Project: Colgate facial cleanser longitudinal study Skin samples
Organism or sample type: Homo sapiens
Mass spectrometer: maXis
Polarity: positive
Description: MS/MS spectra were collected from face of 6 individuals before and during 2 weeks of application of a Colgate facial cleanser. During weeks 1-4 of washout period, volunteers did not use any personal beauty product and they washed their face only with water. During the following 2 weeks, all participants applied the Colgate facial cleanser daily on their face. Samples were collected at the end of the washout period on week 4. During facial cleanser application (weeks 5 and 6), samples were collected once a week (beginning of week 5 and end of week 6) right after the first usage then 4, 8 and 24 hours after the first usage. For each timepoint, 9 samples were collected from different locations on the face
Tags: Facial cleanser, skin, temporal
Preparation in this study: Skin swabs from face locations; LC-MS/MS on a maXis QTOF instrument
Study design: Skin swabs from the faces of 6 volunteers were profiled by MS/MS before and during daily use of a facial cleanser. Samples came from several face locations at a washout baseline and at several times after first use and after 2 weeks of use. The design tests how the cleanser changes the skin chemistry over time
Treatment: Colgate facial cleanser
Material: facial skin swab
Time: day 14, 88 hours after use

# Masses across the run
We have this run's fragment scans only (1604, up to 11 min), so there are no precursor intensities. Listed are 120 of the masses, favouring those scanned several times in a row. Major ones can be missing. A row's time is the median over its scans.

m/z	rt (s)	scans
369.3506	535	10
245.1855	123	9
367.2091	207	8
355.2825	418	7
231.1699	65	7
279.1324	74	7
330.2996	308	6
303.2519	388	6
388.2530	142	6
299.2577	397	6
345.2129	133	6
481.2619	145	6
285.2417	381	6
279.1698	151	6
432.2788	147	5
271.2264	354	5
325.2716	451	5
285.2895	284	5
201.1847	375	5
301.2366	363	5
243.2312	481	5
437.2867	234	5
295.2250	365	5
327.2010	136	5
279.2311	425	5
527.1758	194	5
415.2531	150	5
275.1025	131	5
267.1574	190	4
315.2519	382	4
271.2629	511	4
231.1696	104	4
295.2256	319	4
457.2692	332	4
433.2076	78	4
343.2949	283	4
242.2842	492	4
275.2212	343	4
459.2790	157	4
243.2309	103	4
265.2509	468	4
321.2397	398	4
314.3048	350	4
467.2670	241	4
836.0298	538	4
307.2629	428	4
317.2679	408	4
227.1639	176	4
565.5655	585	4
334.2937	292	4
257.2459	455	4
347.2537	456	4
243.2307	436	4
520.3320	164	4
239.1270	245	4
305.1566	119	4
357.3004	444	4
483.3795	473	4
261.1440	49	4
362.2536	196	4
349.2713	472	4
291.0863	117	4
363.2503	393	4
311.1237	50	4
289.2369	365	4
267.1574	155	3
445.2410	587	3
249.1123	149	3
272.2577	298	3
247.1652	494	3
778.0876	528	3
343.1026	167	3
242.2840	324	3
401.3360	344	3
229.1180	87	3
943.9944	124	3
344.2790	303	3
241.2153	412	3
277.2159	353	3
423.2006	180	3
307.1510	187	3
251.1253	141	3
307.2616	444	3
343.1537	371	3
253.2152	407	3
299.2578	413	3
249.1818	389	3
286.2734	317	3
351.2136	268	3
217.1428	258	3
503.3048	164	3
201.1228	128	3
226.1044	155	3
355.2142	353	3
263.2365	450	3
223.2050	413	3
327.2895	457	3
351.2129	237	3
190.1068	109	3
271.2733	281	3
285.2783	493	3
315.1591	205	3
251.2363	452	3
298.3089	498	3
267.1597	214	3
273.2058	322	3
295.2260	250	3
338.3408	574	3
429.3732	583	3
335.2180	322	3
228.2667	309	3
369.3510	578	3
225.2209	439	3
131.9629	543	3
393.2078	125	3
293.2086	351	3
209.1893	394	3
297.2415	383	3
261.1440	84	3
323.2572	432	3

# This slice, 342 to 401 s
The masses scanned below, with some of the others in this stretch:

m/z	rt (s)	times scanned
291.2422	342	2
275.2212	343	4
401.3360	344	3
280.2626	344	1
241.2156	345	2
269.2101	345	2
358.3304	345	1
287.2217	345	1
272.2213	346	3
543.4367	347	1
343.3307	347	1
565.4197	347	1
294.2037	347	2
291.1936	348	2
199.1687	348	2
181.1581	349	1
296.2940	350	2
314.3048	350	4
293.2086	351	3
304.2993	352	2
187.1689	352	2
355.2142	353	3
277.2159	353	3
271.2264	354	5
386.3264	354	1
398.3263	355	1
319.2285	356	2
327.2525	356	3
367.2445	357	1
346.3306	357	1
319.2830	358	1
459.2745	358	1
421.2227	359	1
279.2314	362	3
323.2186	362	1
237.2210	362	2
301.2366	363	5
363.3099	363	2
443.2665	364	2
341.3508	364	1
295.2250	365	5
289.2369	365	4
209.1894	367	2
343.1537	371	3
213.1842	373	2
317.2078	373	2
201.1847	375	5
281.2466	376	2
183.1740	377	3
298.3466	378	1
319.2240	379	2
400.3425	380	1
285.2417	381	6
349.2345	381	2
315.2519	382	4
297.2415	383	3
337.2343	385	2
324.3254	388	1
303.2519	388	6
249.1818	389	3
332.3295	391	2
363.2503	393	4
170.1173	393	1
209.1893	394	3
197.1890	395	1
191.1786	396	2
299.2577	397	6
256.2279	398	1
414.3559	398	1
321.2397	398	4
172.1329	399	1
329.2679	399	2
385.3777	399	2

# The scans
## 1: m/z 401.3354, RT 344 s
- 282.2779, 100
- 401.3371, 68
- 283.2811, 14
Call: [M+H]+ of C22H44N2O4; a weak lead is CCCCCCCCCCCCCCCC(=O)NCCN(CCO)CC(=O)O or something close to it. Confidence 0.63. Likely class: Carboxylic acids and derivatives.
Assigned peaks:
- m/z 282.2779 C18H36NO+
- m/z 401.3371 C22H45N2O4+ precursor

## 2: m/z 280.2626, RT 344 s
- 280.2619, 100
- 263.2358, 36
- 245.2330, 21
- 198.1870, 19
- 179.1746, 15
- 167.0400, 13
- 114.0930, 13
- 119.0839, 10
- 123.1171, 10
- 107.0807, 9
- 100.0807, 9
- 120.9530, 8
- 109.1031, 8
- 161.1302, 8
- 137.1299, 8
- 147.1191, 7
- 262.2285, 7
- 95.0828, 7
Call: Best ion formula, uncertain: C18H34NO+.

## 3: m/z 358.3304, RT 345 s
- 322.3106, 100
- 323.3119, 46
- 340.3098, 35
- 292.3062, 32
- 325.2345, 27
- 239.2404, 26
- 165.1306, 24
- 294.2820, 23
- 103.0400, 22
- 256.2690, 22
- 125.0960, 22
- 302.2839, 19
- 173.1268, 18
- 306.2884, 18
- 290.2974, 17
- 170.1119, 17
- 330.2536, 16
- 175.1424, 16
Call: Best ion formula, uncertain: C21H44NO3+. Some main peaks are unassigned, so the spectrum may be mixed.

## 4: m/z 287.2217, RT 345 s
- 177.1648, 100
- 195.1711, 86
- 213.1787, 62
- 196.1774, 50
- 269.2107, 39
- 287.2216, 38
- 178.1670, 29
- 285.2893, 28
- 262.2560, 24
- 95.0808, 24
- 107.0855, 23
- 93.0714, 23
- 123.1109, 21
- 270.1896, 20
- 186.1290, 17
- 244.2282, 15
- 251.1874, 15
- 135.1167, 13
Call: A weak lead: MG 13:1, C16H30O4, [M+H]+. Some main peaks are unassigned, so the spectrum may be mixed.

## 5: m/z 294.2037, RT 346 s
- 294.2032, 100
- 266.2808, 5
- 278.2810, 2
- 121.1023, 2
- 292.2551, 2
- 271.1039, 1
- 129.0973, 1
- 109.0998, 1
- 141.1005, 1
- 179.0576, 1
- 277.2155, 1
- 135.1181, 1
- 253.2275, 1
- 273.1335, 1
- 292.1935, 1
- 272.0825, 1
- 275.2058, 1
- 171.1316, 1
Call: Ion formula C15H29NNaO3+; adduct and structure open. This scan alone may not settle the call.

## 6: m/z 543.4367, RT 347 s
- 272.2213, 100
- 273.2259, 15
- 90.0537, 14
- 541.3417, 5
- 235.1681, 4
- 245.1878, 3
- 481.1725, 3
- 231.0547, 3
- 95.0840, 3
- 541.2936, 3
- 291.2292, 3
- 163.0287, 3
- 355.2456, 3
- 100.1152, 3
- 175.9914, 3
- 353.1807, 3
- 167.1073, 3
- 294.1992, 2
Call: Best ion formula, uncertain: C30H59N2O6+. Confidence 0.57.
Assigned peaks:
- m/z 90.0537 C3H8NO2+
- m/z 272.2213 C15H30NO3+

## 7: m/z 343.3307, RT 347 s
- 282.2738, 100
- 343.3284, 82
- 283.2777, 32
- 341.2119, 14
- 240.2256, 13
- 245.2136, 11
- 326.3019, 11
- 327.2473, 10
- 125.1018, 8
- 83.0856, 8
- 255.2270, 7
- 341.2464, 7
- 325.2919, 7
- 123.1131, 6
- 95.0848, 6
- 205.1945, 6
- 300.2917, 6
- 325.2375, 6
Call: Ion C20H43N2O2+, likely [M+H]+ of C20H42N2O2; structure open. Some main peaks are unassigned, so the spectrum may be mixed.

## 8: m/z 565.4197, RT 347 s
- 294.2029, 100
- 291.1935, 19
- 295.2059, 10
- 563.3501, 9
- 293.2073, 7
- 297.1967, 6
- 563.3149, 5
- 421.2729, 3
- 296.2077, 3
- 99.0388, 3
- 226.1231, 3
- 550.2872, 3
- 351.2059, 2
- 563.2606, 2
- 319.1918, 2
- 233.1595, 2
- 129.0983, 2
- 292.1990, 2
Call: Best ion formula, uncertain: C30H58N2NaO6+. Confidence 0.62.
Assigned peaks:
- m/z 294.2029 C15H29NNaO3+
- m/z 297.1967 C19H25N2O+

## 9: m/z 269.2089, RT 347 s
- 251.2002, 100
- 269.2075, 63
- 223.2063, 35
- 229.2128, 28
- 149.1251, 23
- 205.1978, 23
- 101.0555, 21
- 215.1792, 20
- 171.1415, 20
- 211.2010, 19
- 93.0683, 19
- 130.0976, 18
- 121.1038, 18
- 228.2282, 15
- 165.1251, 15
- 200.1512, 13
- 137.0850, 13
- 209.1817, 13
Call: Candidate ion formulas, none certain: C16H29O3+ 0.58. If C16H29O3+: fragments: 251.2002 C16H27O2+, 223.2063 C15H27O+, 215.1792 C16H23+.

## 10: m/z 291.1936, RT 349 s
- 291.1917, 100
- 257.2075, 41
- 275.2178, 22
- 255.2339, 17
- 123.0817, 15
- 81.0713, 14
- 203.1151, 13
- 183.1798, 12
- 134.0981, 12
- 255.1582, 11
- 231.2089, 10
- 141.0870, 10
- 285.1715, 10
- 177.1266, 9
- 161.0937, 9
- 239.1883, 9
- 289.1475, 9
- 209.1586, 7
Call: Neutral losses: H2S to 257.2075.

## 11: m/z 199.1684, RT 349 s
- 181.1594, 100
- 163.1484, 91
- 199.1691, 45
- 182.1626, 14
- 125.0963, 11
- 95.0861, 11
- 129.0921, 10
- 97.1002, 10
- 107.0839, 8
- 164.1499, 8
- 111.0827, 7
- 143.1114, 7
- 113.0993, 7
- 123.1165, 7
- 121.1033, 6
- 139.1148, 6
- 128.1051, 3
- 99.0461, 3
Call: [M+H]+ of C12H22O2; probably gamma-Dodecalactone, CCCCCCCCC1CCC(=O)O1 or a near isomer. Confidence 0.73. Likely class: Lactones.
Assigned peaks:
- m/z 95.0861 C7H11+
- m/z 97.1002 C7H13+
- m/z 123.1165 C9H15+
- m/z 125.0963 C8H13O+
- m/z 129.0921 C7H13O2+
- m/z 163.1484 C12H19+
- m/z 181.1594 C12H21O+
- m/z 199.1691 C12H23O2+ precursor

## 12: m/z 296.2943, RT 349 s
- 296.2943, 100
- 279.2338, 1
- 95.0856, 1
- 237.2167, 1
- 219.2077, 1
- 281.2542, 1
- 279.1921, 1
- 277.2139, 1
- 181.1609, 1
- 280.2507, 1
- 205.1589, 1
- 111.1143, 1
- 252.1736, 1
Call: Best ion formula, uncertain: C19H38NO+. This scan alone may not settle the call.

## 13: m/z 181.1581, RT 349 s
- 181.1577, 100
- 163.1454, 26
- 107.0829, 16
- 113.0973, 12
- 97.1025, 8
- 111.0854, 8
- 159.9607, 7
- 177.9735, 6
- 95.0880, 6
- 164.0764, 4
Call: Ion formula C12H21O+; adduct and structure open. May be an in-source fragment.

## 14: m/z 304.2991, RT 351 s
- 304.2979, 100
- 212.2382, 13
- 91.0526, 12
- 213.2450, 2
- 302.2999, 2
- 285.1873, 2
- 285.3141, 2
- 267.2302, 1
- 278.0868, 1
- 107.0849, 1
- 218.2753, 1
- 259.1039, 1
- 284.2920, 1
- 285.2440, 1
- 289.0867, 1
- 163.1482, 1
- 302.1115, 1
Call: Ion formula C21H38N+; adduct and structure open.

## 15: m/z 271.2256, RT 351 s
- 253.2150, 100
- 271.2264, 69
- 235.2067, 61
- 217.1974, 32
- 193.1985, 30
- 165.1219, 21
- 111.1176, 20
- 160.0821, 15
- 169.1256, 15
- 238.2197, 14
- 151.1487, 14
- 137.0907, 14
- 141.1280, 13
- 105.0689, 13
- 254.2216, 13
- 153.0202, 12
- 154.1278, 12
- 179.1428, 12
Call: Ion formula C16H31O3+; adduct and structure open.

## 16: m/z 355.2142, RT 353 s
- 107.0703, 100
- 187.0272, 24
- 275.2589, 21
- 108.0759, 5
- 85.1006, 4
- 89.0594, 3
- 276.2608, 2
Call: [M+H]+ of C16H34O6S; probably 2-(2-dodecoxyethoxy)ethyl hydrogen sulfate, CCCCCCCCCCCCOCCOCCOS(=O)(=O)O or a near isomer. Confidence 0.76. Likely class: Organic sulfuric acids and derivatives.
Assigned peaks:
- m/z 85.1006 C6H13+
- m/z 107.0703 C4H11O3+
- m/z 187.0272 C4H11O6S+
- m/z 275.2589 C16H35O3+

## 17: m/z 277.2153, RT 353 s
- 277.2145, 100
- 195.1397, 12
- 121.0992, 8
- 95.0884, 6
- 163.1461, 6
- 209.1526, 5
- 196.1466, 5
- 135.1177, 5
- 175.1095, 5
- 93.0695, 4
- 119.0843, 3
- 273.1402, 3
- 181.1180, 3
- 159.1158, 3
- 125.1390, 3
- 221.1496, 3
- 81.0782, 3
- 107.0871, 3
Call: Ion formula C16H30NaO2+; adduct and structure open. Another ion of the same compound would help confirm this.

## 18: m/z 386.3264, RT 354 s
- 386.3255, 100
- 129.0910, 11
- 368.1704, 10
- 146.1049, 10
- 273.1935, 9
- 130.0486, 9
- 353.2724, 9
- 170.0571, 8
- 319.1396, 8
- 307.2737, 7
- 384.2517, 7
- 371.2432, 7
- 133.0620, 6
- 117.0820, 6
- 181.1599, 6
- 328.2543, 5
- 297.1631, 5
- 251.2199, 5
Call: Best ion formula, uncertain: C22H44NO4+.

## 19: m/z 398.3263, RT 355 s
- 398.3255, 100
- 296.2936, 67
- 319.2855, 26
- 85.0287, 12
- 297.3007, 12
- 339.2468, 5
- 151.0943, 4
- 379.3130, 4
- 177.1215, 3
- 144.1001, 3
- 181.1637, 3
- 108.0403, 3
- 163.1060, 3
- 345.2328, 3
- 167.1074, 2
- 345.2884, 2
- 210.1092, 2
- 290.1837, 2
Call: Best ion formula, uncertain: C23H44NO4+. Confidence 0.57. Likely class: Fatty Acyls.
Assigned peaks:
- m/z 85.0287 C4H5O2+
- m/z 296.2936 C19H38NO+
- m/z 319.2855 C18H39O4+
- m/z 398.3255 C23H44NO4+ precursor

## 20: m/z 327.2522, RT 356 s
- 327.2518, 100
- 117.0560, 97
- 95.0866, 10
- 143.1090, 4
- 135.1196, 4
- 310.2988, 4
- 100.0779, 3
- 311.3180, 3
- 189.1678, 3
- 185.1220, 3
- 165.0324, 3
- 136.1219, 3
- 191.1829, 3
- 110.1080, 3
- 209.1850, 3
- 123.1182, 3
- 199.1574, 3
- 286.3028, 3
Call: Ion formula C19H35O4+; adduct and structure open. This scan alone may not settle the call.

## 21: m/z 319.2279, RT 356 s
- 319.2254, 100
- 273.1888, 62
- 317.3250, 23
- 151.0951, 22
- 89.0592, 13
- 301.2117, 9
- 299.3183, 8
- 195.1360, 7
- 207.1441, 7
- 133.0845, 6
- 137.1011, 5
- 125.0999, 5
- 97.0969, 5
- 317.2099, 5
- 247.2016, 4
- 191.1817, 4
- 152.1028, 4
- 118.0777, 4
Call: Ion formula C20H31O3+; adduct and structure open. This scan alone may not settle the call.

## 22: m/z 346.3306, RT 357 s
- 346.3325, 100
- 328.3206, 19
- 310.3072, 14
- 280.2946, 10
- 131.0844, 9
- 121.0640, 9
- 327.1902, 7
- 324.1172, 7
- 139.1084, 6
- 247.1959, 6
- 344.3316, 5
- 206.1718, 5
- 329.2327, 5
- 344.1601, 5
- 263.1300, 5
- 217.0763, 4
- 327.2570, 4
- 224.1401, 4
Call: Best ion formula, uncertain: C20H44NO3+.

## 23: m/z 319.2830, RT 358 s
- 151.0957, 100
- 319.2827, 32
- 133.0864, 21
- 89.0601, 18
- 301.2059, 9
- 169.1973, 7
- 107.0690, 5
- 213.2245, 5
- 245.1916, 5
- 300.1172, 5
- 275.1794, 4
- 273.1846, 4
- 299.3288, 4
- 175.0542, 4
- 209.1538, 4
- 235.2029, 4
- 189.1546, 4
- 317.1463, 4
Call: Ion C18H39O4+, likely [M+H]+ of C18H38O4; structure open. This scan alone may not settle the call. Confidence 0.78.
Chance of each structure for C18H38O4 [M+H]+:
- Triethylene Glycol Monododecyl Ether, CCCCCCCCCCCCOCCOCCOCCO: 14%
- none of these: 86%
Assigned peaks:
- m/z 107.0690 C4H11O3+
- m/z 151.0957 C6H15O4+
- m/z 319.2827 C18H39O4+ precursor

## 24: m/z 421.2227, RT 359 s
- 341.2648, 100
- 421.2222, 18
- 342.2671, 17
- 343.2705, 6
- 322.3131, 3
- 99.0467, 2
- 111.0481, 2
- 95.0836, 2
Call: [M+Na]+ of C18H38O7S; probably 2-[2-(2-dodecoxyethoxy)ethoxy]ethyl hydrogen sulfate, CCCCCCCCCCCCOCCOCCOCCOS(=O)(=O)O or a near isomer. Confidence 0.71.
Assigned peaks:
- m/z 341.2648 C18H38NaO4+
- m/z 421.2222 C18H38NaO7S+ precursor

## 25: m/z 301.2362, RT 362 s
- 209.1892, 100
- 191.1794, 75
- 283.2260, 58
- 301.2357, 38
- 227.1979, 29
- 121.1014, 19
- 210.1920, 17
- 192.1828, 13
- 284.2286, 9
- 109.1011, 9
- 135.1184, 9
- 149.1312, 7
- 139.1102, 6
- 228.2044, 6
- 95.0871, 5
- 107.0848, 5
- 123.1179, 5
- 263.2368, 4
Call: A weak lead: MG 14:1, C17H32O4, [M+H]+. Confidence 0.50.
Assigned peaks:
- m/z 107.0848 C8H11+
- m/z 109.1011 C8H13+
- m/z 121.1014 C9H13+
- m/z 123.1179 C9H15+
- m/z 149.1312 C11H17+
- m/z 191.1794 C14H23+
- m/z 209.1892 C14H25O+
- m/z 283.2260 C17H31O3+
- m/z 301.2357 C17H33O4+ precursor

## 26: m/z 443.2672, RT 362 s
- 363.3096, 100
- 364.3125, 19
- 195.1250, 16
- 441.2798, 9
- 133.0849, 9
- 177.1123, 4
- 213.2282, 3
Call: [M+H]+ of C20H42O8S; a weak lead is CCCCCCCCCCCCOCCOCCOCCOCCOS(=O)(=O)O or something close to it. This scan alone may not settle the call. Confidence 0.53.
Assigned peaks:
- m/z 133.0849 C6H13O3+
- m/z 177.1123 C8H17O4+
- m/z 363.3096 C20H43O5+

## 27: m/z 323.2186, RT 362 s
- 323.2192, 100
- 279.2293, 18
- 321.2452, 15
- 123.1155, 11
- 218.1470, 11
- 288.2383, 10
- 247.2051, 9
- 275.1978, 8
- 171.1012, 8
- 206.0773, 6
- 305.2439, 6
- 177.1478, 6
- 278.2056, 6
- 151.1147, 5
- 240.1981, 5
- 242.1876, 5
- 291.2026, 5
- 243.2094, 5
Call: Appears at about the same time as scan 25, and the two masses fit one molecule, C17H32O4, as [M+H]+ there and [M+Na]+ here. From this scan alone: Best ion formula, uncertain: C19H31O4+. This scan alone may not settle the call.

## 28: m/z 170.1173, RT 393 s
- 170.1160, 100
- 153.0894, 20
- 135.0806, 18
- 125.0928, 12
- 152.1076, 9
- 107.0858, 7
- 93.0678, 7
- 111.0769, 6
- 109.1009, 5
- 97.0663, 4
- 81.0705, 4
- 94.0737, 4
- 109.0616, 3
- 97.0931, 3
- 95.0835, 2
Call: Ion C9H16NO2+, likely [M+H]+ of C9H15NO2; structure open.

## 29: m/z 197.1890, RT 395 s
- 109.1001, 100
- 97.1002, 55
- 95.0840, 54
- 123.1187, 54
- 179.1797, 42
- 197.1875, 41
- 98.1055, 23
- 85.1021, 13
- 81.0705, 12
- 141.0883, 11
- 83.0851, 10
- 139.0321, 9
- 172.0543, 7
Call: Ion formula C13H25O+; adduct and structure open. Confidence 1.00.
Assigned peaks:
- m/z 81.0705 C6H9+
- m/z 83.0851 C6H11+
- m/z 85.1021 C6H13+
- m/z 97.1002 C7H13+
- m/z 109.1001 C8H13+
- m/z 179.1797 C13H23+
- m/z 197.1875 C13H25O+ precursor

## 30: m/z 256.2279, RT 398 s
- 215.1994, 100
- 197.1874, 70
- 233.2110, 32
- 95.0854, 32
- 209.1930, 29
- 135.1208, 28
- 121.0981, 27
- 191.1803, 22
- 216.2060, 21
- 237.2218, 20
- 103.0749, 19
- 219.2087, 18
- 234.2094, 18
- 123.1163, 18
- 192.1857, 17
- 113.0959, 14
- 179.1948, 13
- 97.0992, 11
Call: Best ion formula, uncertain: C15H30NO2+. Some main peaks are unassigned, so the spectrum may be mixed.

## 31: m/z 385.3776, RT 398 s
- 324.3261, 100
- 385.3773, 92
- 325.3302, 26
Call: Ion formula C23H49N2O2+; adduct and structure open. Confidence 0.91.
Chance of each structure for C23H48N2O2 [M+H]+:
- CC(C)CCCCCCCCCCCCCCC(=O)NCCC[N+](C)(C)[O-]: 18%
- N-[2-(2-hydroxyethylamino)ethyl]nonadecanamide, CCCCCCCCCCCCCCCCCCC(=O)NCCNCCO: 12%
- N-[3-(2-hydroxyethylamino)propyl]octadecanamide, CCCCCCCCCCCCCCCCCC(=O)NCCCNCCO: 11%
- N,N-dimethyl-3-(octadecanoylamino)propan-1-amine oxide, CCCCCCCCCCCCCCCCCC(=O)NCCC[N+](C)(C)[O-]: 11%
- N-[3-(1-hydroxyethylamino)propyl]octadecanamide, CCCCCCCCCCCCCCCCCC(=O)NCCCNC(C)O: 7%
- none of these: 41%
Assigned peaks:
- m/z 324.3261 C21H42NO+
- m/z 385.3773 C23H49N2O2+ precursor

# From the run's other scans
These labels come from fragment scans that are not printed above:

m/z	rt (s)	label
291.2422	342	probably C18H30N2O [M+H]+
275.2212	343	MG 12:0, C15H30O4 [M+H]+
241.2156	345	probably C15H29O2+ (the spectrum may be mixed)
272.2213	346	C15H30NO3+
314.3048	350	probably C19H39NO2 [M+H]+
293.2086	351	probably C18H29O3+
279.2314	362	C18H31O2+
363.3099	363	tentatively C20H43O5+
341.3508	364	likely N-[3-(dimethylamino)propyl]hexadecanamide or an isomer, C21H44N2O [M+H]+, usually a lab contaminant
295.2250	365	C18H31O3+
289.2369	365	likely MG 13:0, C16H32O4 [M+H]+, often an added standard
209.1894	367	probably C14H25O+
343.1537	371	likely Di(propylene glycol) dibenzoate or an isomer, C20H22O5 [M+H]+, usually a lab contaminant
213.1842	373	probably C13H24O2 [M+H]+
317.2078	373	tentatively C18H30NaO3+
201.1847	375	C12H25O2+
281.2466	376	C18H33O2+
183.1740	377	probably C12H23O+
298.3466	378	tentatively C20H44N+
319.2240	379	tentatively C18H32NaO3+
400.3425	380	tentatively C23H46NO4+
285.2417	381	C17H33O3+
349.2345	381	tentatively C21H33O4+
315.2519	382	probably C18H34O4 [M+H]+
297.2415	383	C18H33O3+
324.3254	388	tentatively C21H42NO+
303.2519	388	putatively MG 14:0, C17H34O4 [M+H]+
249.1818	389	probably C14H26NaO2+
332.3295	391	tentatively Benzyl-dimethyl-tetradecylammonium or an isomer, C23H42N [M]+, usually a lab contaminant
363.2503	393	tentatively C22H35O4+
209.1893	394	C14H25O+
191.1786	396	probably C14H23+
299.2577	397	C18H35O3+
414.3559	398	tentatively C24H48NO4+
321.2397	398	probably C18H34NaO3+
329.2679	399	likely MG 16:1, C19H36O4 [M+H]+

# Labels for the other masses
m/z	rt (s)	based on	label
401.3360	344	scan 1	tentatively CCCCCCCCCCCCCCCC(=O)NCCN(CCO)CC(=O)O or an isomer, C22H44N2O4 [M+H]+, usually a lab contaminant
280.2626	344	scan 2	tentatively C18H34NO+
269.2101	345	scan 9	unknown
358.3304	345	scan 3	tentatively C21H44NO3+ (the spectrum may be mixed)
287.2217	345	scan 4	tentatively MG 13:1, C16H30O4 [M+H]+ (the spectrum may be mixed)
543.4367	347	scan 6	tentatively C30H59N2O6+
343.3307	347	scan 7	probably C20H42N2O2 [M+H]+ (the spectrum may be mixed)
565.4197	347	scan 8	tentatively C30H58N2NaO6+
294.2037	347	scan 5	probably C15H29NNaO3+
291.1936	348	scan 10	unknown
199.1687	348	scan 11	likely gamma-Dodecalactone or an isomer, C12H22O2 [M+H]+
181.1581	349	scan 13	probably C12H21O+
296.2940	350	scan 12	tentatively C19H38NO+
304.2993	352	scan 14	probably C21H38N+
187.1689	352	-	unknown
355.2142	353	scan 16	likely 2-(2-dodecoxyethoxy)ethyl hydrogen sulfate or an isomer, C16H34O6S [M+H]+, usually a lab contaminant
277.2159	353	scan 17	probably C16H30NaO2+
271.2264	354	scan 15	probably C16H31O3+
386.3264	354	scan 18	tentatively C22H44NO4+
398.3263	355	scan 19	tentatively C23H44NO4+
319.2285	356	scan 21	probably C20H31O3+
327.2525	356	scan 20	probably C19H35O4+
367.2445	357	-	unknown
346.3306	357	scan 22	tentatively C20H44NO3+
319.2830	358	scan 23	probably C18H38O4 [M+H]+
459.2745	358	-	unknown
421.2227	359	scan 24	likely 2-[2-(2-dodecoxyethoxy)ethoxy]ethyl hydrogen sulfate or an isomer, C18H38O7S [M+Na]+, usually a lab contaminant
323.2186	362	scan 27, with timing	tentatively C19H31O4+, though it may just be [M+Na]+ of the molecule that gives 301.2366 (tentatively MG 14:1)
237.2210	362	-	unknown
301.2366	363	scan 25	tentatively MG 14:1, C17H32O4 [M+H]+
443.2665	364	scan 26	tentatively CCCCCCCCCCCCOCCOCCOCCOCCOS(=O)(=O)O or an isomer, C20H42O8S [M+H]+, usually a lab contaminant
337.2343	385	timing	probably [M+Na]+ of the molecule that gives 315.2519 (C18H34O4)
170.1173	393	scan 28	probably C9H15NO2 [M+H]+
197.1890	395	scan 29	C13H25O+
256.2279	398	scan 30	tentatively C15H30NO2+ (the spectrum may be mixed)
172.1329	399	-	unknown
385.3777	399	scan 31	C23H49N2O2+

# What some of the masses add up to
- At 382 s, 2 masses probably come from one molecule, C18H34O4: 315.2519 [M+H]+ and 337.2343 [M+Na]+.